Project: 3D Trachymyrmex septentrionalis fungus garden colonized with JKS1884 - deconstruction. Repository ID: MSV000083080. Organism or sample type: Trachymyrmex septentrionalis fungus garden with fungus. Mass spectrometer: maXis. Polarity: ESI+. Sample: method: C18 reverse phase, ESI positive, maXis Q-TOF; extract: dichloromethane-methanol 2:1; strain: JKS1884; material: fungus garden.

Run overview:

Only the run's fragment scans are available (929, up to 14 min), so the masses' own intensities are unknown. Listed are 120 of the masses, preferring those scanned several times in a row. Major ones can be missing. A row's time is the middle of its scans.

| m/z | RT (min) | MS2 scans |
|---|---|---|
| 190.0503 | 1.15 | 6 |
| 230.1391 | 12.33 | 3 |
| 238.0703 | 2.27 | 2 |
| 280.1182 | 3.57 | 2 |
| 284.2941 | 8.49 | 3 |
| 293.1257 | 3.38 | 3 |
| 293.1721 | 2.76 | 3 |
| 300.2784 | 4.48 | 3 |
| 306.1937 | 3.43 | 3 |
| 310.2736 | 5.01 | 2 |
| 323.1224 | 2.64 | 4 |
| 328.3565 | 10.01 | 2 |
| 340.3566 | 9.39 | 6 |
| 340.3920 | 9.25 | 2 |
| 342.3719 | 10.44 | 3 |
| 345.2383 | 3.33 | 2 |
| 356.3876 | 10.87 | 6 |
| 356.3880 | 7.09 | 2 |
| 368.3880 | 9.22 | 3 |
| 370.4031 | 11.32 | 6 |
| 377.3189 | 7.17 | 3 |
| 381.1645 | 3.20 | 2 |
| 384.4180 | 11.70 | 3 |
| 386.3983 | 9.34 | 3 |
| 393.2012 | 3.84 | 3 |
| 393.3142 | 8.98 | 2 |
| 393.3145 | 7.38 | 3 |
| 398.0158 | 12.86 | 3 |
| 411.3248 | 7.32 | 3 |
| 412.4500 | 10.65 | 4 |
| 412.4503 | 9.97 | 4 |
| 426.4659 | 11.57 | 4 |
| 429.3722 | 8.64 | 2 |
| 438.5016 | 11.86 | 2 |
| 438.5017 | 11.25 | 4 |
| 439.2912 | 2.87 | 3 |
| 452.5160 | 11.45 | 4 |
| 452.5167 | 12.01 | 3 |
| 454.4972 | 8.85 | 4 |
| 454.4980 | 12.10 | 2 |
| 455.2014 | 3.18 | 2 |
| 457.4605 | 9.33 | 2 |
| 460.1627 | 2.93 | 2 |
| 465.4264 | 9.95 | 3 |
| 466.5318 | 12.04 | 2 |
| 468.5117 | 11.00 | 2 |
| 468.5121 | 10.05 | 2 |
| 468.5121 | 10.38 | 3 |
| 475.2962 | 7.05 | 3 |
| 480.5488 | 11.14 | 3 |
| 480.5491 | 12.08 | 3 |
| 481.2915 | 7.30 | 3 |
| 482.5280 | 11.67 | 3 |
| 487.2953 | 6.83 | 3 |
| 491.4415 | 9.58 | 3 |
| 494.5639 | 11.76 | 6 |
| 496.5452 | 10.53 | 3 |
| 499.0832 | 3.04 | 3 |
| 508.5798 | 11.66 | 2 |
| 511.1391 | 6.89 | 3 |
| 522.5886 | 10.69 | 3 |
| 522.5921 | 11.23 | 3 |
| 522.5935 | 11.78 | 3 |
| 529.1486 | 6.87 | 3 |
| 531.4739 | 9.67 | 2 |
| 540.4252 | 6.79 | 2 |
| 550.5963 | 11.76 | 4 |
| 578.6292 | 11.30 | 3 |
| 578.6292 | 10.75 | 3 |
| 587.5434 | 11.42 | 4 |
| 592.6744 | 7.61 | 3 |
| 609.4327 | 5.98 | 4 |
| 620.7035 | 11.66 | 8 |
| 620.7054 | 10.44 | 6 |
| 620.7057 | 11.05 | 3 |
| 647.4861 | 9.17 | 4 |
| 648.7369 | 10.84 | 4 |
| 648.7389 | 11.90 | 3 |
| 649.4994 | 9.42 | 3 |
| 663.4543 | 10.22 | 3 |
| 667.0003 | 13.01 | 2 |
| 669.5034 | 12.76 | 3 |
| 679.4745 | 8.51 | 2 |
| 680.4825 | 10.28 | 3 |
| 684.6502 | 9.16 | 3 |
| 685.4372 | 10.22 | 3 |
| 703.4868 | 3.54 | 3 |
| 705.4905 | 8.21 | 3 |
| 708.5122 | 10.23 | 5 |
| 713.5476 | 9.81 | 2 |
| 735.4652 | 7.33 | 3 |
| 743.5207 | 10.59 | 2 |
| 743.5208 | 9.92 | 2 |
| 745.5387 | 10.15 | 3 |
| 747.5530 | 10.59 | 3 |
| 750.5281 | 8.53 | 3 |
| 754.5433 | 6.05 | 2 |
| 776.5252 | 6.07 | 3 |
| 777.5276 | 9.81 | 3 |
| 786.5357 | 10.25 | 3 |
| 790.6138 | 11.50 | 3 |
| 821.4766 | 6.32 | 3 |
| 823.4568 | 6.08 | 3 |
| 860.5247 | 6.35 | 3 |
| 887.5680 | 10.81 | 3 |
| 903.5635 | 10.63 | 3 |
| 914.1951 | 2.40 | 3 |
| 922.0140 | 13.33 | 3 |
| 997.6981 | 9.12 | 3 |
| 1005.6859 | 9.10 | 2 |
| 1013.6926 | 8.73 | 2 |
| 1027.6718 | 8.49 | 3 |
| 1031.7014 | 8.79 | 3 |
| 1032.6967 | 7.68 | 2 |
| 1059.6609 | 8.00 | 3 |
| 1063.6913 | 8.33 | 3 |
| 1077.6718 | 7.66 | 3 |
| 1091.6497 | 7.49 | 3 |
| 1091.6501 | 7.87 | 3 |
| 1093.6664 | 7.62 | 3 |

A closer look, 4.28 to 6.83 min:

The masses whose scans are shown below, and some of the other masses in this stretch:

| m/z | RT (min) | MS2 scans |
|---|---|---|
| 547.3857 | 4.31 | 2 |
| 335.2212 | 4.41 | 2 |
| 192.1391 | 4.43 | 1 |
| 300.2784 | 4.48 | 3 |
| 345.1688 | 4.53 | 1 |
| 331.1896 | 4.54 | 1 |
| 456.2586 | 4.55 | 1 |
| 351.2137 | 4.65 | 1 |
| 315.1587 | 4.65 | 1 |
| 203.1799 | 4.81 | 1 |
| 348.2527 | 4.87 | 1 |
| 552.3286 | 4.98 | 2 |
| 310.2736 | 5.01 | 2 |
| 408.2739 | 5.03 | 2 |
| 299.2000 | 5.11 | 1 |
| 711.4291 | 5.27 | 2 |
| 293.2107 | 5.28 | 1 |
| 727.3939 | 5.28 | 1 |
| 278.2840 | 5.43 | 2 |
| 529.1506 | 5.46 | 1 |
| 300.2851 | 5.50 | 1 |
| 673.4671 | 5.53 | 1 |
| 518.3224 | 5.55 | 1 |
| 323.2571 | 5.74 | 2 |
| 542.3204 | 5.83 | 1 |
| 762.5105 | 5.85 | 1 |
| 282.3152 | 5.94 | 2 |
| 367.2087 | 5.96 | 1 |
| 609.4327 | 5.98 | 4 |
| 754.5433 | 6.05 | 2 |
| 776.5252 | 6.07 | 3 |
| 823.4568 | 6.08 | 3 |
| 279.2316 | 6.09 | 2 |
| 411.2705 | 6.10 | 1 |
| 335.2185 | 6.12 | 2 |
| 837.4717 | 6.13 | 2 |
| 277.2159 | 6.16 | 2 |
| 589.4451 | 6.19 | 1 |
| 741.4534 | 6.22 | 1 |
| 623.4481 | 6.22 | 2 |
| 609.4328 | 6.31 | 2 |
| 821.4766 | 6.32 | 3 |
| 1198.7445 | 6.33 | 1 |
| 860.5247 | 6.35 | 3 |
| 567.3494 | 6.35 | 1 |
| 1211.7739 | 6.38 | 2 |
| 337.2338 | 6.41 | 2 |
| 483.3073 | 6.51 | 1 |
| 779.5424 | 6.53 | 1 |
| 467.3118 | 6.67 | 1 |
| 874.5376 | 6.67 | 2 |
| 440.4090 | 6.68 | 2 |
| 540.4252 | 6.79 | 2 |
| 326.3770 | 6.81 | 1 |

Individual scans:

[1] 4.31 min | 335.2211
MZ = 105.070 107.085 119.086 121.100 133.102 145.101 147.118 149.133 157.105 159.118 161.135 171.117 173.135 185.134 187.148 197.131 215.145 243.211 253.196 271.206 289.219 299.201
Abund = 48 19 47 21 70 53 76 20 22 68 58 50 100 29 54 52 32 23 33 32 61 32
Ion C20H31O4+, likely [M+H]+ of C20H30O4; structure open.
Structure candidates for C20H30O4 [M+H]+, most likely first:
  C=CC1(C)CC(O)C2(CCC3C(C)(C(=O)O)CCCC3(C)C2=O)C1: 0.20
  Agathic acid, C=C1CCC2C(C)(C(=O)O)CCCC2(C)C1CCC(C)=CC(=O)O: 0.11
  not listed: 0.69

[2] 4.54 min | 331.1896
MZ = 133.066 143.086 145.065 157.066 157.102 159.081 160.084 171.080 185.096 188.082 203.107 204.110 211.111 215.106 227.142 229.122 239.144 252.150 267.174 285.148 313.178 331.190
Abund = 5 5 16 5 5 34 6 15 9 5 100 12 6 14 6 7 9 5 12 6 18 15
Composition C20H27O4+; not identified further. Likely class: Prenol lipids.

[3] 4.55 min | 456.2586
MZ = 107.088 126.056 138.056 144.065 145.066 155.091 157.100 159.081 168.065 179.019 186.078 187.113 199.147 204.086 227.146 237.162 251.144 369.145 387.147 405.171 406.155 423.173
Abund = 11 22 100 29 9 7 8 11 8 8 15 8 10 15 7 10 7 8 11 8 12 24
Composition C23H38NO8+; not identified further.
Structure candidates for C23H37NO8 [M+H]+, most likely first:
  Brasilane E, CC(=O)NC1C(OCC2(C=O)OC23CC(C)(C)CC2C(C)CCC23)OC(CO)C(O)C1O: 0.14
  not listed: 0.86

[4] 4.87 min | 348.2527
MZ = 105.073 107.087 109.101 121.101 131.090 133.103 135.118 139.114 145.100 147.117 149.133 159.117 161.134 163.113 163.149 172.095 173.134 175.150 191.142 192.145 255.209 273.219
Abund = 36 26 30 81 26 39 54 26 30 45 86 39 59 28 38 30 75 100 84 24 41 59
Fragments with one fitting formula: 161.134 C12H17+, 159.117 C12H15+, 149.133 C11H17+, 147.117 C11H15+, 121.101 C9H13+.

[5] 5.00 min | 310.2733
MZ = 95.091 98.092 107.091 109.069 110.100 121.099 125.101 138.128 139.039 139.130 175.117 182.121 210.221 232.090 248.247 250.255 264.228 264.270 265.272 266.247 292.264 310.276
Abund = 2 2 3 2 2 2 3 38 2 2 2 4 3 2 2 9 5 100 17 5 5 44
Composition C19H36NO2+; not identified further.

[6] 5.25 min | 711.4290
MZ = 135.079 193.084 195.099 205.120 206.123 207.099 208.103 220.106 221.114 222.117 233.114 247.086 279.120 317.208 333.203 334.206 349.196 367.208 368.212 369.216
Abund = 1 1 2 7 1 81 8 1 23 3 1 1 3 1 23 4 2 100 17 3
Best ion formula, uncertain: C36H64NaO12+.

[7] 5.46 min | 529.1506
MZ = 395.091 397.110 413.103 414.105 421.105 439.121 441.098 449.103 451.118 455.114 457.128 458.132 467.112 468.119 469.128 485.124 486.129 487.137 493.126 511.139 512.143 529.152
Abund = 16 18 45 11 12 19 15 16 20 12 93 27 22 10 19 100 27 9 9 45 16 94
Ion C30H25O9+, likely [M+H]+ of C30H24O9; structure open.
Structure candidates, most likely first:
  Chrysoaphin-sl-1, CC1OC(C)C2OC3=CC(=O)c4c(O)c5c6c7c8c9c(c(O)c1c2c9c3c47)C(=O)CC8(O)OC6C(C)OC5C as [M+H]+: 0.26
  xanthoaphin, CC1OC(C)C2OC3(O)CC(=O)c4c(O)c5c6c7c8c9c(c(O)c1c2c9c3c47)C(=O)CC8(O)OC6C(C)OC5C as [M+H-H2O]+: 0.12
  not listed: 0.62

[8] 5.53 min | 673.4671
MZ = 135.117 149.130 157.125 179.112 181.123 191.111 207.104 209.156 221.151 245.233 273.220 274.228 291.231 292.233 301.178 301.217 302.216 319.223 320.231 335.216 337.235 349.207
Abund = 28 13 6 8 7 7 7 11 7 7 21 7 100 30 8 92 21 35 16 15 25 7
Composition C40H65O8+; not identified further. Another ion of the same compound would help confirm this.

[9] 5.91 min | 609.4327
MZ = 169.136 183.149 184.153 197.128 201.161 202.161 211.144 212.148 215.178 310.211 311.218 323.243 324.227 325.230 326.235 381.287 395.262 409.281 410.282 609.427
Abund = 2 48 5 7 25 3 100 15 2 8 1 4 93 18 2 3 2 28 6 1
Ion C31H57N6O6+, likely [M+H]+ of C31H56N6O6; structure open.
Structure candidates for C31H56N6O6 [M+H]+, most likely first:
  CCC(C)C(NC(=O)C1CCCN1)C(=O)NC(CC(C)C)C(=O)NC(C)(C)C(=O)N1CCCC1C(=O)NC(CO)C(C)C: 0.13
  not listed: 0.87

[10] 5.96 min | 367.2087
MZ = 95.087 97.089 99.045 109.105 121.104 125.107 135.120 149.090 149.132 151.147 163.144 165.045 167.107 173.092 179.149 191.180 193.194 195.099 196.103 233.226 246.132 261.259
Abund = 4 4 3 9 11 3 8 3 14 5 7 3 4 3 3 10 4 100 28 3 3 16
Composition C18H32NaO6+; not identified further.

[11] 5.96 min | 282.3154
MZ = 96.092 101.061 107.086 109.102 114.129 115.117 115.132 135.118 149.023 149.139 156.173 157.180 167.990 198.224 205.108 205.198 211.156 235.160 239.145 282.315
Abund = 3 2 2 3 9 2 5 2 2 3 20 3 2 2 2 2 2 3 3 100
Best ion formula, uncertain: C19H40N+. This scan alone may not settle the call.

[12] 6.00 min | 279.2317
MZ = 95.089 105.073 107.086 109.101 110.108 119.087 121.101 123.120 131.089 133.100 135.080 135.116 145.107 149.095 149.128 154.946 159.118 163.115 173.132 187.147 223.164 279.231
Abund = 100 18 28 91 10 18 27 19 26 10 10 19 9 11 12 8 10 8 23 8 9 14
Composition C18H31O2+; not identified further. This scan alone may not settle the call.

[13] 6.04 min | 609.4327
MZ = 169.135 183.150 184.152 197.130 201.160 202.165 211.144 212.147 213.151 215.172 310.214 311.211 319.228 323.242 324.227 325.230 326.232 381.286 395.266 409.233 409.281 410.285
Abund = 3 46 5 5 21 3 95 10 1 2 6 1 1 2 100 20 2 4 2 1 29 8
Ion C31H57N6O6+, likely [M+H]+ of C31H56N6O6; structure open.
Structure candidates for C31H56N6O6 [M+H]+, most likely first:
  CCC(C)C(NC(=O)C1CCCN1)C(=O)NC(CC(C)C)C(=O)NC(C)(C)C(=O)N1CCCC1C(=O)NC(CO)C(C)C: 0.13
  not listed: 0.87

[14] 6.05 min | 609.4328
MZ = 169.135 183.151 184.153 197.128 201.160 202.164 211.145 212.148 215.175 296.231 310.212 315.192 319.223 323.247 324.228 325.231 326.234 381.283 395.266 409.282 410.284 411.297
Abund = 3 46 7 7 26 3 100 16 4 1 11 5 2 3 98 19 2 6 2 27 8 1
Ion C31H57N6O6+, likely [M+H]+ of C31H56N6O6; structure open.
Structure candidates for C31H56N6O6 [M+H]+, most likely first:
  CCC(C)C(NC(=O)C1CCCN1)C(=O)NC(CC(C)C)C(=O)NC(C)(C)C(=O)N1CCCC1C(=O)NC(CO)C(C)C: 0.13
  not listed: 0.87

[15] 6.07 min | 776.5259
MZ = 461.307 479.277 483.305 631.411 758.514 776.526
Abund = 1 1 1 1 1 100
Best ion formula, uncertain: C38H71N7NaO8+. This scan alone may not settle the call.
Structure candidates for C38H71N7O8 [M+Na]+, most likely first:
  CCCCCCCC(=O)NCC(=O)NC(C)C(=O)NC(CC(C)C)C(=O)NC(C)(C)C(=O)NC(C)C(=O)NC(C(=O)NC(CO)CC(C)C)C(C)CC: 0.19
  CCCCCCCC(=O)NCC(=O)NC(C)C(=O)NC(CC(C)C)C(=O)NC(C)(C)C(=O)NC(C)C(=O)NC(CC(C)C)C(=O)NC(CO)CC(C)C: 0.06
  not listed: 0.75

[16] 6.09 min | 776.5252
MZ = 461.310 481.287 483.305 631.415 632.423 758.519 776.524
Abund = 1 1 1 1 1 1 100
Best ion formula, uncertain: C38H71N7NaO8+. This scan alone may not settle the call.
Structure candidates for C38H71N7O8 [M+Na]+, most likely first:
  CCCCCCCC(=O)NCC(=O)NC(C)C(=O)NC(CC(C)C)C(=O)NC(C)(C)C(=O)NC(C)C(=O)NC(C(=O)NC(CO)CC(C)C)C(C)CC: 0.19
  CCCCCCCC(=O)NCC(=O)NC(C)C(=O)NC(CC(C)C)C(=O)NC(C)(C)C(=O)NC(C)C(=O)NC(CC(C)C)C(=O)NC(CO)CC(C)C: 0.06
  not listed: 0.75

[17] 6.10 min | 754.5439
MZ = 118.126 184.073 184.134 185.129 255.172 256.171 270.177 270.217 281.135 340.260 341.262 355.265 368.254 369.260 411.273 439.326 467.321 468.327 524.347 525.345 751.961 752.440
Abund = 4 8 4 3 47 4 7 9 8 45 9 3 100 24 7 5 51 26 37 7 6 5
Tentatively Hypocrin NPDG C, CCCCCCCC(=O)NC(C)(C)C(=O)NCC(=O)NC(CC(C)C)C(=O)NC(C)(C)C(=O)NCC(=O)NC(C(=O)NC(CO)CC(C)C)C(C)CC or a related isomer (C38H71N7O8, [M+H]+). Likely class: Polypeptides.

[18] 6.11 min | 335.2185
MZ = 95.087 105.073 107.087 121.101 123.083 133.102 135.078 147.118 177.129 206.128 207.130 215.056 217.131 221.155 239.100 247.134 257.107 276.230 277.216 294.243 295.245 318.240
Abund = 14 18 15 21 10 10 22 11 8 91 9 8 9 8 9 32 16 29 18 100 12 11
Best ion formula, uncertain: C18H32NaO4+. This scan alone may not settle the call. Some main peaks are unassigned, so the spectrum may be mixed.

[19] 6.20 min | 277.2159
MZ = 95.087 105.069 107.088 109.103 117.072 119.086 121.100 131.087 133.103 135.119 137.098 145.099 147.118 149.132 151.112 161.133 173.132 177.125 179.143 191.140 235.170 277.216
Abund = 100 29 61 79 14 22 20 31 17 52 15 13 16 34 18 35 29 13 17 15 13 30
Composition C18H29O2+; not identified further. This scan alone may not settle the call. Some main peaks are unassigned, so the spectrum may be mixed.

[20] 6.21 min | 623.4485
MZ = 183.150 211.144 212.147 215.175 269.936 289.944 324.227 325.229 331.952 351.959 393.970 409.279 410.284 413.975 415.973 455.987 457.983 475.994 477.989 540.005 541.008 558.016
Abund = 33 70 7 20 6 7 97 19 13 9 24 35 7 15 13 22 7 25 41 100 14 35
Best ion formula, uncertain: C32H59N6O6+.

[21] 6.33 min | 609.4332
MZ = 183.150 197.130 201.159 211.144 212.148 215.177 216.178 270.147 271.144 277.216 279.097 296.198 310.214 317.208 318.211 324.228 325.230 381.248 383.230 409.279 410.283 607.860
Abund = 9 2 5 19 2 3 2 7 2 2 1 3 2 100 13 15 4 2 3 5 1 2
Ion C31H57N6O6+, likely [M+H]+ of C31H56N6O6; structure open. This scan alone may not settle the call.

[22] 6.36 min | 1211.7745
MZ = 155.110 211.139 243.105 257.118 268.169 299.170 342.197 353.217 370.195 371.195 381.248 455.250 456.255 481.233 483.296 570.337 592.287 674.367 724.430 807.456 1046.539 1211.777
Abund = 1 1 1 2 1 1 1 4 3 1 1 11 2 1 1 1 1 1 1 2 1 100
Tentatively Trichorozin-IV, CCC(C)C(NC(=O)C(CCC(N)=O)NC(=O)C(C)(C)NC(C)=O)C(=O)NC(CC(C)C)C(=O)NC(C)(C)C(=O)N1CCCC1C(=O)NC(C(=O)NC(CC(C)C)C(=O)NC(C)(C)C(=O)N1CCCC1C(=O)NC(CO)CC(C)C)C(C)CC or a related isomer (C59H104N12O13, [M+Na]+). Another ion of the same compound would help confirm this.

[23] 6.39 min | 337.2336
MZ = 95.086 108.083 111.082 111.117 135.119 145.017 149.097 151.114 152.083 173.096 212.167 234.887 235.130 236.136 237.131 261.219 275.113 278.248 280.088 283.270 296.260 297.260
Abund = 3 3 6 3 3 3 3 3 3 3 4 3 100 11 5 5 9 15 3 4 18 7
Tentatively Dibutyl sebacate, CCCCOC(=O)CCCCCCCCC(=O)OCCCC (C18H34O4, [M+Na]+).
Structure candidates for C18H34O4 [M+Na]+, most likely first:
  Dibutyl sebacate, CCCCOC(=O)CCCCCCCCC(=O)OCCCC: 0.58
  not listed: 0.42

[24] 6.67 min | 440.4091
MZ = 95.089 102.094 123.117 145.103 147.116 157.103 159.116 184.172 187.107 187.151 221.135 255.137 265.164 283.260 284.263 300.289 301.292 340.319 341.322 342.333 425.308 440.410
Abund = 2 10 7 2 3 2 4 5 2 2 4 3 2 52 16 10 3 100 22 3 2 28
Composition C27H54NO3+; not identified further. This scan alone may not settle the call.

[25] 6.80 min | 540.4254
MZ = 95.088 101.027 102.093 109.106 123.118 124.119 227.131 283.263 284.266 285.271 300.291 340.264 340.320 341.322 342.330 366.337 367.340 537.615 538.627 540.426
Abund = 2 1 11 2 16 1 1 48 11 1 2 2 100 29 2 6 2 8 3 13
Ion C31H58NO6+, likely [M+H]+ of C31H57NO6; structure open. Likely class: Fatty Acyls.
Structure candidates for C31H57NO6 [M+H]+, most likely first:
  CCCCCCCCCCCCCCCC(=O)OCCN1C(C)(C)CC(OC(=O)CCC(=O)O)CC1(C)C (in silico): 0.23
  not listed: 0.77

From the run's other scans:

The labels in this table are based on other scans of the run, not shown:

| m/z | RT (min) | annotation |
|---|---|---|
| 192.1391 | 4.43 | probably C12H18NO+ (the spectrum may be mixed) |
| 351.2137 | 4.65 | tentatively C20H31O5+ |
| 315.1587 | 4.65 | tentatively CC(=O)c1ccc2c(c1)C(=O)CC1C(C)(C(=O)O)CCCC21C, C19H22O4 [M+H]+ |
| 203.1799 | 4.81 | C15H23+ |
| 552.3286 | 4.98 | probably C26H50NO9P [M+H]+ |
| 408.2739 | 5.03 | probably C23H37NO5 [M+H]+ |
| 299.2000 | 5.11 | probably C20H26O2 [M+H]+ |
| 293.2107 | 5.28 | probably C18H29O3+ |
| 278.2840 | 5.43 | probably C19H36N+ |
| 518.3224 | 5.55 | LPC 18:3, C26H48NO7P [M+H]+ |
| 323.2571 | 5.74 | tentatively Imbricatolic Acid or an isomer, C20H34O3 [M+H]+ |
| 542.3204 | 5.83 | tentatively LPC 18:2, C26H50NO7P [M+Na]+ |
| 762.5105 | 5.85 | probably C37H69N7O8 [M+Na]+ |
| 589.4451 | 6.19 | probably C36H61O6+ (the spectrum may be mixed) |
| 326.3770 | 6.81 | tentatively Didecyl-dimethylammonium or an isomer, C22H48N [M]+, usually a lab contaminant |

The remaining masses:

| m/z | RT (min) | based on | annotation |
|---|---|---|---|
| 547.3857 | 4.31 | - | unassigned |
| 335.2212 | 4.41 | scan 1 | probably C20H30O4 [M+H]+ |
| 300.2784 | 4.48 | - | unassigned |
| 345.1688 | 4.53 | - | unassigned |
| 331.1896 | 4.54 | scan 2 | C20H27O4+ |
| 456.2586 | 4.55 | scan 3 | C23H38NO8+ |
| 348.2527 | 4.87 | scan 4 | unassigned |
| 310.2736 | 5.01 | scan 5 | C19H36NO2+ |
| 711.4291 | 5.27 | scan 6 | tentatively C36H64NaO12+ |
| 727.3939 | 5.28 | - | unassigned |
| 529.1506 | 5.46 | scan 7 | probably C30H24O9 [M+H]+ |
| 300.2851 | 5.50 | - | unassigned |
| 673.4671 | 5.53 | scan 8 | probably C40H65O8+ |
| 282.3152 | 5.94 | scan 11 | tentatively C19H40N+ |
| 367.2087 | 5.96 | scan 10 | C18H32NaO6+ |
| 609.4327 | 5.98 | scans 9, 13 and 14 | probably C31H56N6O6 [M+H]+ |
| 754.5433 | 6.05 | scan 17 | tentatively Hypocrin NPDG C or an isomer, C38H71N7O8 [M+H]+ |
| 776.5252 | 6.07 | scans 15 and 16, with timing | probably [M+Na]+ of the molecule that gives 754.5433 (tentatively Hypocrin NPDG C or an isomer) |
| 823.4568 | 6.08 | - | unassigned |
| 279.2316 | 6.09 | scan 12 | probably C18H31O2+ |
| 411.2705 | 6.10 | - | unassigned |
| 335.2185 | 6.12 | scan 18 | tentatively C18H32NaO4+ (the spectrum may be mixed) |
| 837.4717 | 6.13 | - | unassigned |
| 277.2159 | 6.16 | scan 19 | probably C18H29O2+ (the spectrum may be mixed) |
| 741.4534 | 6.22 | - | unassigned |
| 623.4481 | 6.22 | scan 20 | tentatively C32H59N6O6+ |
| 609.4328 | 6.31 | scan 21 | probably C31H56N6O6 [M+H]+ |
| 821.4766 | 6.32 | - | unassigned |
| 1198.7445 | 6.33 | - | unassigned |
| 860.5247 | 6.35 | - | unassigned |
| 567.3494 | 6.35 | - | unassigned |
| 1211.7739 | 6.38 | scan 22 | tentatively Trichorozin-IV or an isomer, C59H104N12O13 [M+Na]+ |
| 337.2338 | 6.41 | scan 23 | tentatively Dibutyl sebacate, C18H34O4 [M+Na]+, usually a lab contaminant |
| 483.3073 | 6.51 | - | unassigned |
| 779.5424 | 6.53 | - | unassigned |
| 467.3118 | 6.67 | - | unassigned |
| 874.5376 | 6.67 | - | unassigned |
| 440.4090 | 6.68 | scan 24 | probably C27H54NO3+ |
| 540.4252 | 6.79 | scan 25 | probably C31H57NO6 [M+H]+ |

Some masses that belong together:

- At 6.05 min, 2 masses probably come from one molecule, tentatively Hypocrin NPDG C or an isomer (C38H71N7O8): 754.5433 [M+H]+ and 776.5252 [M+Na]+.